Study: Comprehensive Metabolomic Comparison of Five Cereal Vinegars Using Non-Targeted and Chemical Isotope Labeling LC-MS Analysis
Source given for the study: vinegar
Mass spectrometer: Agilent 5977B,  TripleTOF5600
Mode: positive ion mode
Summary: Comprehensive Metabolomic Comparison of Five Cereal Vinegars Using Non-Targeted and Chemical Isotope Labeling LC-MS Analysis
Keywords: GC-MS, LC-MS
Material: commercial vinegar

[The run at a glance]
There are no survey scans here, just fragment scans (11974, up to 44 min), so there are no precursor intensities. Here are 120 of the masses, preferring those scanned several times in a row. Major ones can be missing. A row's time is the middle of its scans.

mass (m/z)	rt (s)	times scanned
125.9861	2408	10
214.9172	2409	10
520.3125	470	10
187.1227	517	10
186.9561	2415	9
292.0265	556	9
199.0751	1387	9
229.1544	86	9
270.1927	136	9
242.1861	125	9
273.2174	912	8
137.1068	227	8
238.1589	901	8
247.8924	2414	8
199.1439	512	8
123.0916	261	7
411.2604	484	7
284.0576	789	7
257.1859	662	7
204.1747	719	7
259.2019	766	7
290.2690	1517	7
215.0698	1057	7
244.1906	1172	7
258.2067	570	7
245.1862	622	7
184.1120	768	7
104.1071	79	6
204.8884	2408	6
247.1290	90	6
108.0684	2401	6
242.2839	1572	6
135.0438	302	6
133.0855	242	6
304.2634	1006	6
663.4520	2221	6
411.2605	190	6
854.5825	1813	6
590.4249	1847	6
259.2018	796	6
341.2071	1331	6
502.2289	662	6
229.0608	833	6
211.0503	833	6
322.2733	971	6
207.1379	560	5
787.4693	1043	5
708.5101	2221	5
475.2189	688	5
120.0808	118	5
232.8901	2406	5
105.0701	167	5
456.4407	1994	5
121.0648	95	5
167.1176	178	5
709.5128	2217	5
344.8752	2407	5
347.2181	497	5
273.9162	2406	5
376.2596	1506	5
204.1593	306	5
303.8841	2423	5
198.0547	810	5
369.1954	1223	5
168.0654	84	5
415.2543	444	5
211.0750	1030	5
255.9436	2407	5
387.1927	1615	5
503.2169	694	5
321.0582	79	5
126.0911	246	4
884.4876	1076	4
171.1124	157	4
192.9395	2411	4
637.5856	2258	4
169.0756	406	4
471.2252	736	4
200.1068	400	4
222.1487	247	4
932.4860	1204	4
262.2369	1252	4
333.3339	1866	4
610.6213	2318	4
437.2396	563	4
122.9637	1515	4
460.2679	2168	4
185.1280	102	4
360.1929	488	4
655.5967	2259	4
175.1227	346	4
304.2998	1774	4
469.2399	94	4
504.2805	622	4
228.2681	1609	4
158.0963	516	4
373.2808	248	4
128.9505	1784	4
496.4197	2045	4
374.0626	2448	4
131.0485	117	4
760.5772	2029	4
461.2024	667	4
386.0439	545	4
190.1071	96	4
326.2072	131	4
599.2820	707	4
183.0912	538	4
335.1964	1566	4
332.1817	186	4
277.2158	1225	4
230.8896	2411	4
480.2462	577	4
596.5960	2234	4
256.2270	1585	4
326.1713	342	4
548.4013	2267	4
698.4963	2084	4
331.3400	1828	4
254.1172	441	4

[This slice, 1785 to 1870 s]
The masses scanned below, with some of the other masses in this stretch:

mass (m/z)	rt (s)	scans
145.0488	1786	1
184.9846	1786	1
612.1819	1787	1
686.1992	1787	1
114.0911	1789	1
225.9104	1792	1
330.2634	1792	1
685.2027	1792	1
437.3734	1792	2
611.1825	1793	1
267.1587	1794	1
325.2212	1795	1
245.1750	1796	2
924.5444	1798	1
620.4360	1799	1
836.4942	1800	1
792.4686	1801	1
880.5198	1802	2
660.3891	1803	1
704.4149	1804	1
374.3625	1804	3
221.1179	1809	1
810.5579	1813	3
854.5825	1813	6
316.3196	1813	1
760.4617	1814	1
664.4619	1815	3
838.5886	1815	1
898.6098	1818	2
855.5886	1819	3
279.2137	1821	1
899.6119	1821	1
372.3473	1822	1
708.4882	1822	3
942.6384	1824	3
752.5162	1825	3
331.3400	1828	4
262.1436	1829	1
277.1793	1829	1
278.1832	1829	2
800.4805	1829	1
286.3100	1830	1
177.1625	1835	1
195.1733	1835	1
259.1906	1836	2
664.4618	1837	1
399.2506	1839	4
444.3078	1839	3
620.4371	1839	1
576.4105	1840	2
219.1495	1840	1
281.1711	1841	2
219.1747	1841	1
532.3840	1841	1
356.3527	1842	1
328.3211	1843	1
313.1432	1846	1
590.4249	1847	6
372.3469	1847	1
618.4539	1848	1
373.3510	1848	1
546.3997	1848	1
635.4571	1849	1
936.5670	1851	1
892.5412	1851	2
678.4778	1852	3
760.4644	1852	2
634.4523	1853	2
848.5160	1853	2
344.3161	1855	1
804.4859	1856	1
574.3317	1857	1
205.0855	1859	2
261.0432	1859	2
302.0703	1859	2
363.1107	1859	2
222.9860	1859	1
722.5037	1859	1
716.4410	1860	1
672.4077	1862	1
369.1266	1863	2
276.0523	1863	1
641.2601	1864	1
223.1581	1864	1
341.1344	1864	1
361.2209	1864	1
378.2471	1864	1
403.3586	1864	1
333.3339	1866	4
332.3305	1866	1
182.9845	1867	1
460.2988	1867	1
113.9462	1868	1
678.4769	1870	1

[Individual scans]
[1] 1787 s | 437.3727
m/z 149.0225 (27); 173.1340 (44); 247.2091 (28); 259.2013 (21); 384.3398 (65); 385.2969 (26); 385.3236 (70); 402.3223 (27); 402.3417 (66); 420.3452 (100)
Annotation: Precursor loses NH3 to 420.3452. By mass alone: 173.1340 C13H17+.

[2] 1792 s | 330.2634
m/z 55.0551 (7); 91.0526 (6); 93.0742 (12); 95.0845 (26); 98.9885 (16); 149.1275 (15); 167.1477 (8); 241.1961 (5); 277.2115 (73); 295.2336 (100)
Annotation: Tentative composition C18H36NO4+. This spectrum alone may not be enough to confirm it. Much of the strong signal is not assigned to this ion.

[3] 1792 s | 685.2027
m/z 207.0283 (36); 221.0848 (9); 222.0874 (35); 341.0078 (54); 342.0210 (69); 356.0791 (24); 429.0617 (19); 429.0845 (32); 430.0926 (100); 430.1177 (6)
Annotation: Ranked ion formulas (unconfirmed): C24H37N4O19+, score 0.10.

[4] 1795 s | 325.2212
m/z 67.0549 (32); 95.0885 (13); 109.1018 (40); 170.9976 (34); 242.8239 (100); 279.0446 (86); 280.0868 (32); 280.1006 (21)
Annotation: By mass alone: 109.1018 C8H13+, 67.0549 C5H7+.

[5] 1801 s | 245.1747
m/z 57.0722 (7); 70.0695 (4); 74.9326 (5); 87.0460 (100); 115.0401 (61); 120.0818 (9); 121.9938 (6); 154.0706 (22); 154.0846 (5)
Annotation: Tentative composition C13H25O4+. This spectrum alone may not be enough to confirm it. Much of the strong signal is not assigned to this ion.

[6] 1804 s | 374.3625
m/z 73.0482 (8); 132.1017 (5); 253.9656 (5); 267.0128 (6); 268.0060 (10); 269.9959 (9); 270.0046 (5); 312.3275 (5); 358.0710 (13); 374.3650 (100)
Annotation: Tentative composition C22H48NO3+.

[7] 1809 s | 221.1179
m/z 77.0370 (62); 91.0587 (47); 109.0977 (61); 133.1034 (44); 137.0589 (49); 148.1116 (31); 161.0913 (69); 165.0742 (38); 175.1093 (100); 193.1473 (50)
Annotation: C13H17O3+; most likely C13H16O3 as [M+H]+. No structure assigned. Much of the strong signal is not assigned to this ion.

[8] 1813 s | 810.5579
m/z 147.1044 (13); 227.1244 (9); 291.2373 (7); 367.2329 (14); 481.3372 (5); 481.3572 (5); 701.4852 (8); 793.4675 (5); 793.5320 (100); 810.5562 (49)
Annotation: Precursor loses NH3 to 793.5320. Assigned product ions: 793.5320 C41H77O14+, 701.4852 C38H69O11+, 367.2329 C17H35O8+. C41H80NO14+; most likely C41H76O14 as [M+NH4]+. No structure assigned. Estimated probability 0.74.

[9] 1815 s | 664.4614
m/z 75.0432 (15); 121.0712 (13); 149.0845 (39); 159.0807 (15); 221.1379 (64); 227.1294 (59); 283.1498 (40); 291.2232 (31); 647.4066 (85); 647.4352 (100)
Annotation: Precursor loses NH3 to 647.4352. Assigned ions: 647.4352 C34H63O11+, 283.1498 C22H19+, 227.1294 C12H19O4+, 221.1379 C10H21O5+, 159.0807 C11H11O+, 75.0432 C3H7O2+. Tentative composition C34H66NO11+. Estimated probability 0.55.

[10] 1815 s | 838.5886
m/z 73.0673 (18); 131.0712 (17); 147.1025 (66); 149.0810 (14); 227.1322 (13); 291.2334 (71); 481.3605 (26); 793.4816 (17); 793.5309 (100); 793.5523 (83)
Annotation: Precursor loses C2H7N to 793.5309. By mass alone: 147.1025 C7H15O3+, 131.0712 C6H11O3+.

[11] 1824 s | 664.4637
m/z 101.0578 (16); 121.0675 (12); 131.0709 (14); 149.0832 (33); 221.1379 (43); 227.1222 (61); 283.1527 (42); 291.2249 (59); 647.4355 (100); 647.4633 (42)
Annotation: By mass alone: 131.0709 C6H11O3+.

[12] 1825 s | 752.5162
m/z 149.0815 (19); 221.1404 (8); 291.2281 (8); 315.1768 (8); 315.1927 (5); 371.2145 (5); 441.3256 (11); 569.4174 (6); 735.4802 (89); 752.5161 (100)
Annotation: Assigned ions: 315.1768 C23H23O+, 149.0815 C6H13O4+. C38H74NO13+; most likely C38H70O13 as [M+NH4]+. No structure assigned.

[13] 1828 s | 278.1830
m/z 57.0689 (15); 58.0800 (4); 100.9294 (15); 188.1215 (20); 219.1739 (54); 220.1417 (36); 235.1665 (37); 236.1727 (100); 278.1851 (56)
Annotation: Precursor loses C2H2O to 236.1727. By mass alone: 57.0689 C4H9+.

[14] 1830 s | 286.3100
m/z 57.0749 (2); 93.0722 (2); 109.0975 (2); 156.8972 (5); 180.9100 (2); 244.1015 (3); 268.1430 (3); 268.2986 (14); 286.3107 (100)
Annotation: Likely the lipid SPB 18:0;O (C18H39NO, [M+H]+).

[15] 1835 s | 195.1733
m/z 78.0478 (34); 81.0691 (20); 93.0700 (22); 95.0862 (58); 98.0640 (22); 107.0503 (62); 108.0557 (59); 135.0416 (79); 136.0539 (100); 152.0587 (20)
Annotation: By mass alone: 95.0862 C7H11+, 93.0700 C7H9+.

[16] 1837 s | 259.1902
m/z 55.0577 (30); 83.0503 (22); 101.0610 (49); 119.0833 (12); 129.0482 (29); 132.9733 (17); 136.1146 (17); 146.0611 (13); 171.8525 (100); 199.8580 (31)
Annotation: Tentative composition C14H27O4+. Much of the strong signal is not assigned to this ion.

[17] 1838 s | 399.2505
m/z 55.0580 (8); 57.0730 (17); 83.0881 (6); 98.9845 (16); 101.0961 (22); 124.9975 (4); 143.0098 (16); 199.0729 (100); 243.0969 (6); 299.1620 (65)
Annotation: The ion is C18H40O7P+. Estimated probability 1.00.

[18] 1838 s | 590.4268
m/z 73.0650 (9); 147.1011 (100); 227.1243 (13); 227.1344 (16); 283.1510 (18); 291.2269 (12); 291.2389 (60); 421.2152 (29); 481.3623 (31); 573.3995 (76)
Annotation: Precursor loses NH3 to 573.3995.

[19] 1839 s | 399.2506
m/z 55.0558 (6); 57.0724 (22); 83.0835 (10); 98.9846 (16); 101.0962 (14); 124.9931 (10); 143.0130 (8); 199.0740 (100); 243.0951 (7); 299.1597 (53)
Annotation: C18H39O7P, seen as [M+H]+. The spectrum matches Tri(butoxyethyl)phosphate, CCCCOCCOP(=O)(OCCOCCCC)OCCOCCCC (MSI level 2).

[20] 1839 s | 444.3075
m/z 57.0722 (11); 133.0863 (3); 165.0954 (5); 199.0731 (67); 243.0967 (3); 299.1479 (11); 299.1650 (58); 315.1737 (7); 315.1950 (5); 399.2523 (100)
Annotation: Precursor loses C2H7N to 399.2523. Peaks explained: 399.2523 C18H40O7P+, 315.1950 C13H32O6P+, 199.0731 C6H16O5P+. C20H47NO7P+; most likely C20H43O7P as [M+NH4]+. No structure assigned. Estimated probability 0.84.

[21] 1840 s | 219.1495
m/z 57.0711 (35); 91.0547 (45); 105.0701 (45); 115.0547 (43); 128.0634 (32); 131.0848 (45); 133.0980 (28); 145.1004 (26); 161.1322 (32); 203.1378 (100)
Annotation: By mass alone: 161.1322 C12H17+, 115.0547 C9H7+, 105.0701 C8H9+, 91.0547 C7H7+, 57.0711 C4H9+. Often a marker: 91.0547 (benzyl or tropylium); isomers are possible.

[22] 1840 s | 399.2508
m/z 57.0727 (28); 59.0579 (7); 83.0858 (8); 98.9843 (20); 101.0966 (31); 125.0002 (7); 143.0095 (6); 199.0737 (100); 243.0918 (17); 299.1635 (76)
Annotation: Fragment formulas: 299.1635 C12H28O6P+, 199.0737 C6H16O5P+, 101.0966 C6H13O+. Tri(butoxyethyl)phosphate, CCCCOCCOP(=O)(OCCOCCCC)OCCOCCCC; C18H39O7P, [M+H]+. No standard was run. Estimated probability 0.94.
Structure candidates for C18H39O7P [M+H]+, most likely first:
- Tri(butoxyethyl)phosphate, CCCCOCCOP(=O)(OCCOCCCC)OCCOCCCC, p=94%
- other, p=6%

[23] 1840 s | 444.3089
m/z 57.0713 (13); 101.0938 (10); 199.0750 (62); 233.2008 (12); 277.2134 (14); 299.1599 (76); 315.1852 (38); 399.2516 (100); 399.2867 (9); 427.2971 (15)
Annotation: Precursor loses C2H7N to 399.2516. Tentative composition C20H47NO7P+. This scan alone may not settle the call.

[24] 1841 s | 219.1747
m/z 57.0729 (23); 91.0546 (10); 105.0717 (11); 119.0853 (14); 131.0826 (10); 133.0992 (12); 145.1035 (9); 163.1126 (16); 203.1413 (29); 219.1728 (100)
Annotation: Precursor loses C4H8 to 163.1126. By mass alone: 163.1126 C11H15O+, 119.0853 C9H11+, 91.0546 C7H7+. Often a marker: 91.0546 (benzyl or tropylium); isomers are possible.

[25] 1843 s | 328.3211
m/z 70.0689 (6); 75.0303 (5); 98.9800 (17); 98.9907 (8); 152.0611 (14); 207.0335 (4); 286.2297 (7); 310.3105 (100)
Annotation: The ion is C20H42NO2+. Estimated probability 1.00.

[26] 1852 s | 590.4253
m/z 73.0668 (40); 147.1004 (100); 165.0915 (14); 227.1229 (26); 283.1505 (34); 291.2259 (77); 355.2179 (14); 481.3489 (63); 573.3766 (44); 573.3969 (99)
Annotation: Not annotated.

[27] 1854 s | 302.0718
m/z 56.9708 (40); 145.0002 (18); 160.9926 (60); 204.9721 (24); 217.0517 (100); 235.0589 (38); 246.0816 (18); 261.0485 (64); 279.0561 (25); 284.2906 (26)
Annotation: No annotation.

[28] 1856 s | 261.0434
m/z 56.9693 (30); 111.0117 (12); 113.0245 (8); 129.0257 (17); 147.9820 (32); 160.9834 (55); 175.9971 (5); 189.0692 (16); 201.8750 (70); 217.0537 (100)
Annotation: Precursor loses CO2 to 217.0537. By mass alone: 113.0245 C5H5O3+.

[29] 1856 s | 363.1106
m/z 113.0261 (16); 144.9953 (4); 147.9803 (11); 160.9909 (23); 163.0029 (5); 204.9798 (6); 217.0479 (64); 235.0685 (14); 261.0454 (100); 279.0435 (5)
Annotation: Reads as metal adduct ion. Estimated probability 0.54.

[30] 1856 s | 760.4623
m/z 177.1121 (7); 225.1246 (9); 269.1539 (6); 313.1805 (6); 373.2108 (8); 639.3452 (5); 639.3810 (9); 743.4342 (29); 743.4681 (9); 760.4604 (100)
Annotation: Precursor loses NH3 to 743.4342.

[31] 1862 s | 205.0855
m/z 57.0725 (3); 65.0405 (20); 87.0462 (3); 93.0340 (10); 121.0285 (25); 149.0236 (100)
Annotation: Precursor loses C4H8 to 149.0236. Assigned product ions: 149.0236 C8H5O3+, 121.0285 C7H5O2+. [M+H-H2O]+ of C12H14O4; best candidate, uncertain: Monobutyl phthalate, CCCCOC(=O)c1ccccc1C(=O)O. Estimated probability 0.70. Class: Benzene and substituted derivatives.
Structure candidates for C12H14O4 [M+H-H2O]+, most likely first:
- Monobutyl phthalate, CCCCOC(=O)c1ccccc1C(=O)O, p=70%
- other, p=30%

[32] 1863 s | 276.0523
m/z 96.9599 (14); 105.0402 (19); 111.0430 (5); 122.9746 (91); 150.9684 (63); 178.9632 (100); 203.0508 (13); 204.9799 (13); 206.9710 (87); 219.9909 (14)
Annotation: Reads as inorganic or metal-containing ion. Estimated probability 0.80.

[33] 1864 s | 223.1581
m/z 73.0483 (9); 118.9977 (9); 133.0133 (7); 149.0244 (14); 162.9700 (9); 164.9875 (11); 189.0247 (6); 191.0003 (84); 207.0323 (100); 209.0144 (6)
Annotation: Reads as siloxane background ion. Estimated probability 0.95.

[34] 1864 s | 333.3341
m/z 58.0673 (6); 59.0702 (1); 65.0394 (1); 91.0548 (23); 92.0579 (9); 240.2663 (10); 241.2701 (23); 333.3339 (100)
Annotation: The ion is C23H42N+. What was isolated is the M+1 isotope of that ion.

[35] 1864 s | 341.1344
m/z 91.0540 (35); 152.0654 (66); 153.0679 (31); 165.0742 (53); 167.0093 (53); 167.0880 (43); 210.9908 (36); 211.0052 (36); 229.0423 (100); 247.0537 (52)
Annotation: By mass alone: 91.0540 C7H7+. Often a marker: 91.0540 (benzyl or tropylium); isomers are possible.

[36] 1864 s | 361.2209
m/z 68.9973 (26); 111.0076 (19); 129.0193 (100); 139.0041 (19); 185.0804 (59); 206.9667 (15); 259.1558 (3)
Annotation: Fragments: 185.0804 C9H13O4+, 129.0193 C5H5O4+, 111.0076 C5H3O3+, 68.9973 C3HO2+. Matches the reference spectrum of Tributyl citrate. Formula C18H32O7, ion [M+H]+, structure CCCCOC(=O)CC(O)(CC(=O)OCCCC)C(=O)OCCCC.

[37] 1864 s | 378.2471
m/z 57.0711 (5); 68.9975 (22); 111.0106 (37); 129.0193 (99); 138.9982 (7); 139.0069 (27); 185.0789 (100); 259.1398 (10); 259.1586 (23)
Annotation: Elutes with scan 36, and together they fit one molecule, C18H32O7, as [M+H]+ there and [M+NH4]+ here. That would make the ion C18H36NO7+.

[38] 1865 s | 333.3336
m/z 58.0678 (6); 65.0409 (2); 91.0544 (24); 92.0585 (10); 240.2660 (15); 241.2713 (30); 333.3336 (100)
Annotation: The ion is C23H42N+. What was isolated is the M+1 isotope of that ion.

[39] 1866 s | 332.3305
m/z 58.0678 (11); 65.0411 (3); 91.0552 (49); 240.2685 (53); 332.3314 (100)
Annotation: [M]+ of C23H42N: Benzyl-dimethyl-tetradecylammonium, CCCCCCCCCCCCCC[N+](C)(C)Cc1ccccc1, or an isomer much like it. Estimated probability 0.96. Class: Benzene and substituted derivatives.

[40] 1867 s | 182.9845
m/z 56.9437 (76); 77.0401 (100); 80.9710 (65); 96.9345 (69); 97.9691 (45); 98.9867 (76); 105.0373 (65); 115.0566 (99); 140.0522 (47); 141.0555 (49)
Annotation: Unassigned.

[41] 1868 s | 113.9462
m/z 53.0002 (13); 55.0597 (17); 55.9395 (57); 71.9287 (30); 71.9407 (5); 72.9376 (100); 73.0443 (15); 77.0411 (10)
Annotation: Reads as inorganic or metal-containing ion. Estimated probability 0.80.

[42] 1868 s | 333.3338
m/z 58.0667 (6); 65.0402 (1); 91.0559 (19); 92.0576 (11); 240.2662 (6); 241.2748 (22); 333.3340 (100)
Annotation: The ion is C23H42N+. What was isolated is the M+1 isotope of that ion.

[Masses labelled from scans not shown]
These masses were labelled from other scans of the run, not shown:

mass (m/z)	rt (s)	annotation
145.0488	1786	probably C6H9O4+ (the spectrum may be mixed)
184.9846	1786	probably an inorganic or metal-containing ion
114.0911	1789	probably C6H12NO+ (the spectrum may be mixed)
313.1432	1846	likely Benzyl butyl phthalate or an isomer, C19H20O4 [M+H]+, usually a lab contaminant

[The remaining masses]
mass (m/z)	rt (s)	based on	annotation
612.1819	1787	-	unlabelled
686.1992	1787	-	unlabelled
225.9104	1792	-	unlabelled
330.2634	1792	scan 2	tentatively C18H36NO4+ (the spectrum may be mixed)
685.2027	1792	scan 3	unlabelled
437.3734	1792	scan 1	unlabelled
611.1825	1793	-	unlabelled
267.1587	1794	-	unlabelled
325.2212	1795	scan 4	unlabelled
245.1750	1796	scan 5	tentatively C13H25O4+ (the spectrum may be mixed)
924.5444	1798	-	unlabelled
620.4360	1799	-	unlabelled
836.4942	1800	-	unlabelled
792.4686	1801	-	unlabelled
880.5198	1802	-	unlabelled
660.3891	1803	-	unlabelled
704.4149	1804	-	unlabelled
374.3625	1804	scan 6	tentatively C22H48NO3+
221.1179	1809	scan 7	probably C13H16O3 [M+H]+ (the spectrum may be mixed)
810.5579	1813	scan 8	probably C41H76O14 [M+NH4]+
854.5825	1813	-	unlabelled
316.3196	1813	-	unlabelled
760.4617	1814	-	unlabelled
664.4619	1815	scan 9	tentatively C34H66NO11+
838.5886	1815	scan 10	unlabelled
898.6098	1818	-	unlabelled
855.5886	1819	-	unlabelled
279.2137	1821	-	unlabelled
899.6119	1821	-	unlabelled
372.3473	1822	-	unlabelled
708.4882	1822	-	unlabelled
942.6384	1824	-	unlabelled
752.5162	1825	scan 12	probably C38H70O13 [M+NH4]+
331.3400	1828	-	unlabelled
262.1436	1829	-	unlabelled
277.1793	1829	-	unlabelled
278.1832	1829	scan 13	unlabelled
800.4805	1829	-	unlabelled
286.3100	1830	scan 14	likely SPB 18:0;O, C18H39NO [M+H]+
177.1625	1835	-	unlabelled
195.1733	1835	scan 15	unlabelled
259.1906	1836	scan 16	tentatively C14H27O4+ (the spectrum may be mixed)
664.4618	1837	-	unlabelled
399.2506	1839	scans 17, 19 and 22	putatively Tri(butoxyethyl)phosphate, C18H39O7P [M+H]+, usually a lab contaminant
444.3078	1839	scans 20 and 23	probably C20H43O7P [M+NH4]+
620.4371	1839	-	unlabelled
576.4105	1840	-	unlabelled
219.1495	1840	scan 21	unlabelled
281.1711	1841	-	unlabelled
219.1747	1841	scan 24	unlabelled
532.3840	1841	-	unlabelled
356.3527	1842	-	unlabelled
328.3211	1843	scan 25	C20H42NO2+
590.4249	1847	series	likely an ethoxylated polymer, in a series with steps of C2H4O
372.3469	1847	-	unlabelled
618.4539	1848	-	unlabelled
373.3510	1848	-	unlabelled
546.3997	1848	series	likely an ethoxylated polymer, in a series with steps of C2H4O
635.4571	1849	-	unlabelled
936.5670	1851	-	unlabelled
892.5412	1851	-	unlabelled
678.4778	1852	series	likely an ethoxylated polymer, in a series with steps of C2H4O
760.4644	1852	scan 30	unlabelled
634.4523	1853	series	likely an ethoxylated polymer, in a series with steps of C2H4O
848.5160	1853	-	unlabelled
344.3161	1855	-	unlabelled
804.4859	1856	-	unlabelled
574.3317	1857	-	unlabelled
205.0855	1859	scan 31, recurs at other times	tentatively Monobutyl phthalate, C12H14O4 [M+H-H2O]+, usually a lab contaminant (perhaps background, or a peak's tail)
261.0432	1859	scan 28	unlabelled
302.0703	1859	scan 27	unlabelled
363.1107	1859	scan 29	probably a metal adduct ion
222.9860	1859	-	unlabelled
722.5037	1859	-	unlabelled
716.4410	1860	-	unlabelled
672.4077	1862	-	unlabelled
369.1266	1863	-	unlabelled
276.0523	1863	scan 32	probably an inorganic or metal-containing ion
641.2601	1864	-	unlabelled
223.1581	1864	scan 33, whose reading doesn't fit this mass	unlabelled
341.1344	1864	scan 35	unlabelled
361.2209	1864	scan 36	putatively Tributyl citrate, C18H32O7 [M+H]+, usually a lab contaminant
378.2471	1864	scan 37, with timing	probably [M+NH4]+ of the molecule that gives 361.2209 (putatively Tributyl citrate), usually a lab contaminant
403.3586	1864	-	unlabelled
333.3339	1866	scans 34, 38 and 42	perhaps an isotope peak of C23H42N+
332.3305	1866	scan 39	Benzyl-dimethyl-tetradecylammonium or an isomer, C23H42N [M]+, usually a lab contaminant
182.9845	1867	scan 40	unlabelled
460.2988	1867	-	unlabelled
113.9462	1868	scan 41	probably an inorganic or metal-containing ion
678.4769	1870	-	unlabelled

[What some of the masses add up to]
- At 1864 s, 2 masses probably come from one molecule, putatively Tributyl citrate (C18H32O7), usually a lab contaminant: 361.2209 [M+H]+ and 378.2471 [M+NH4]+.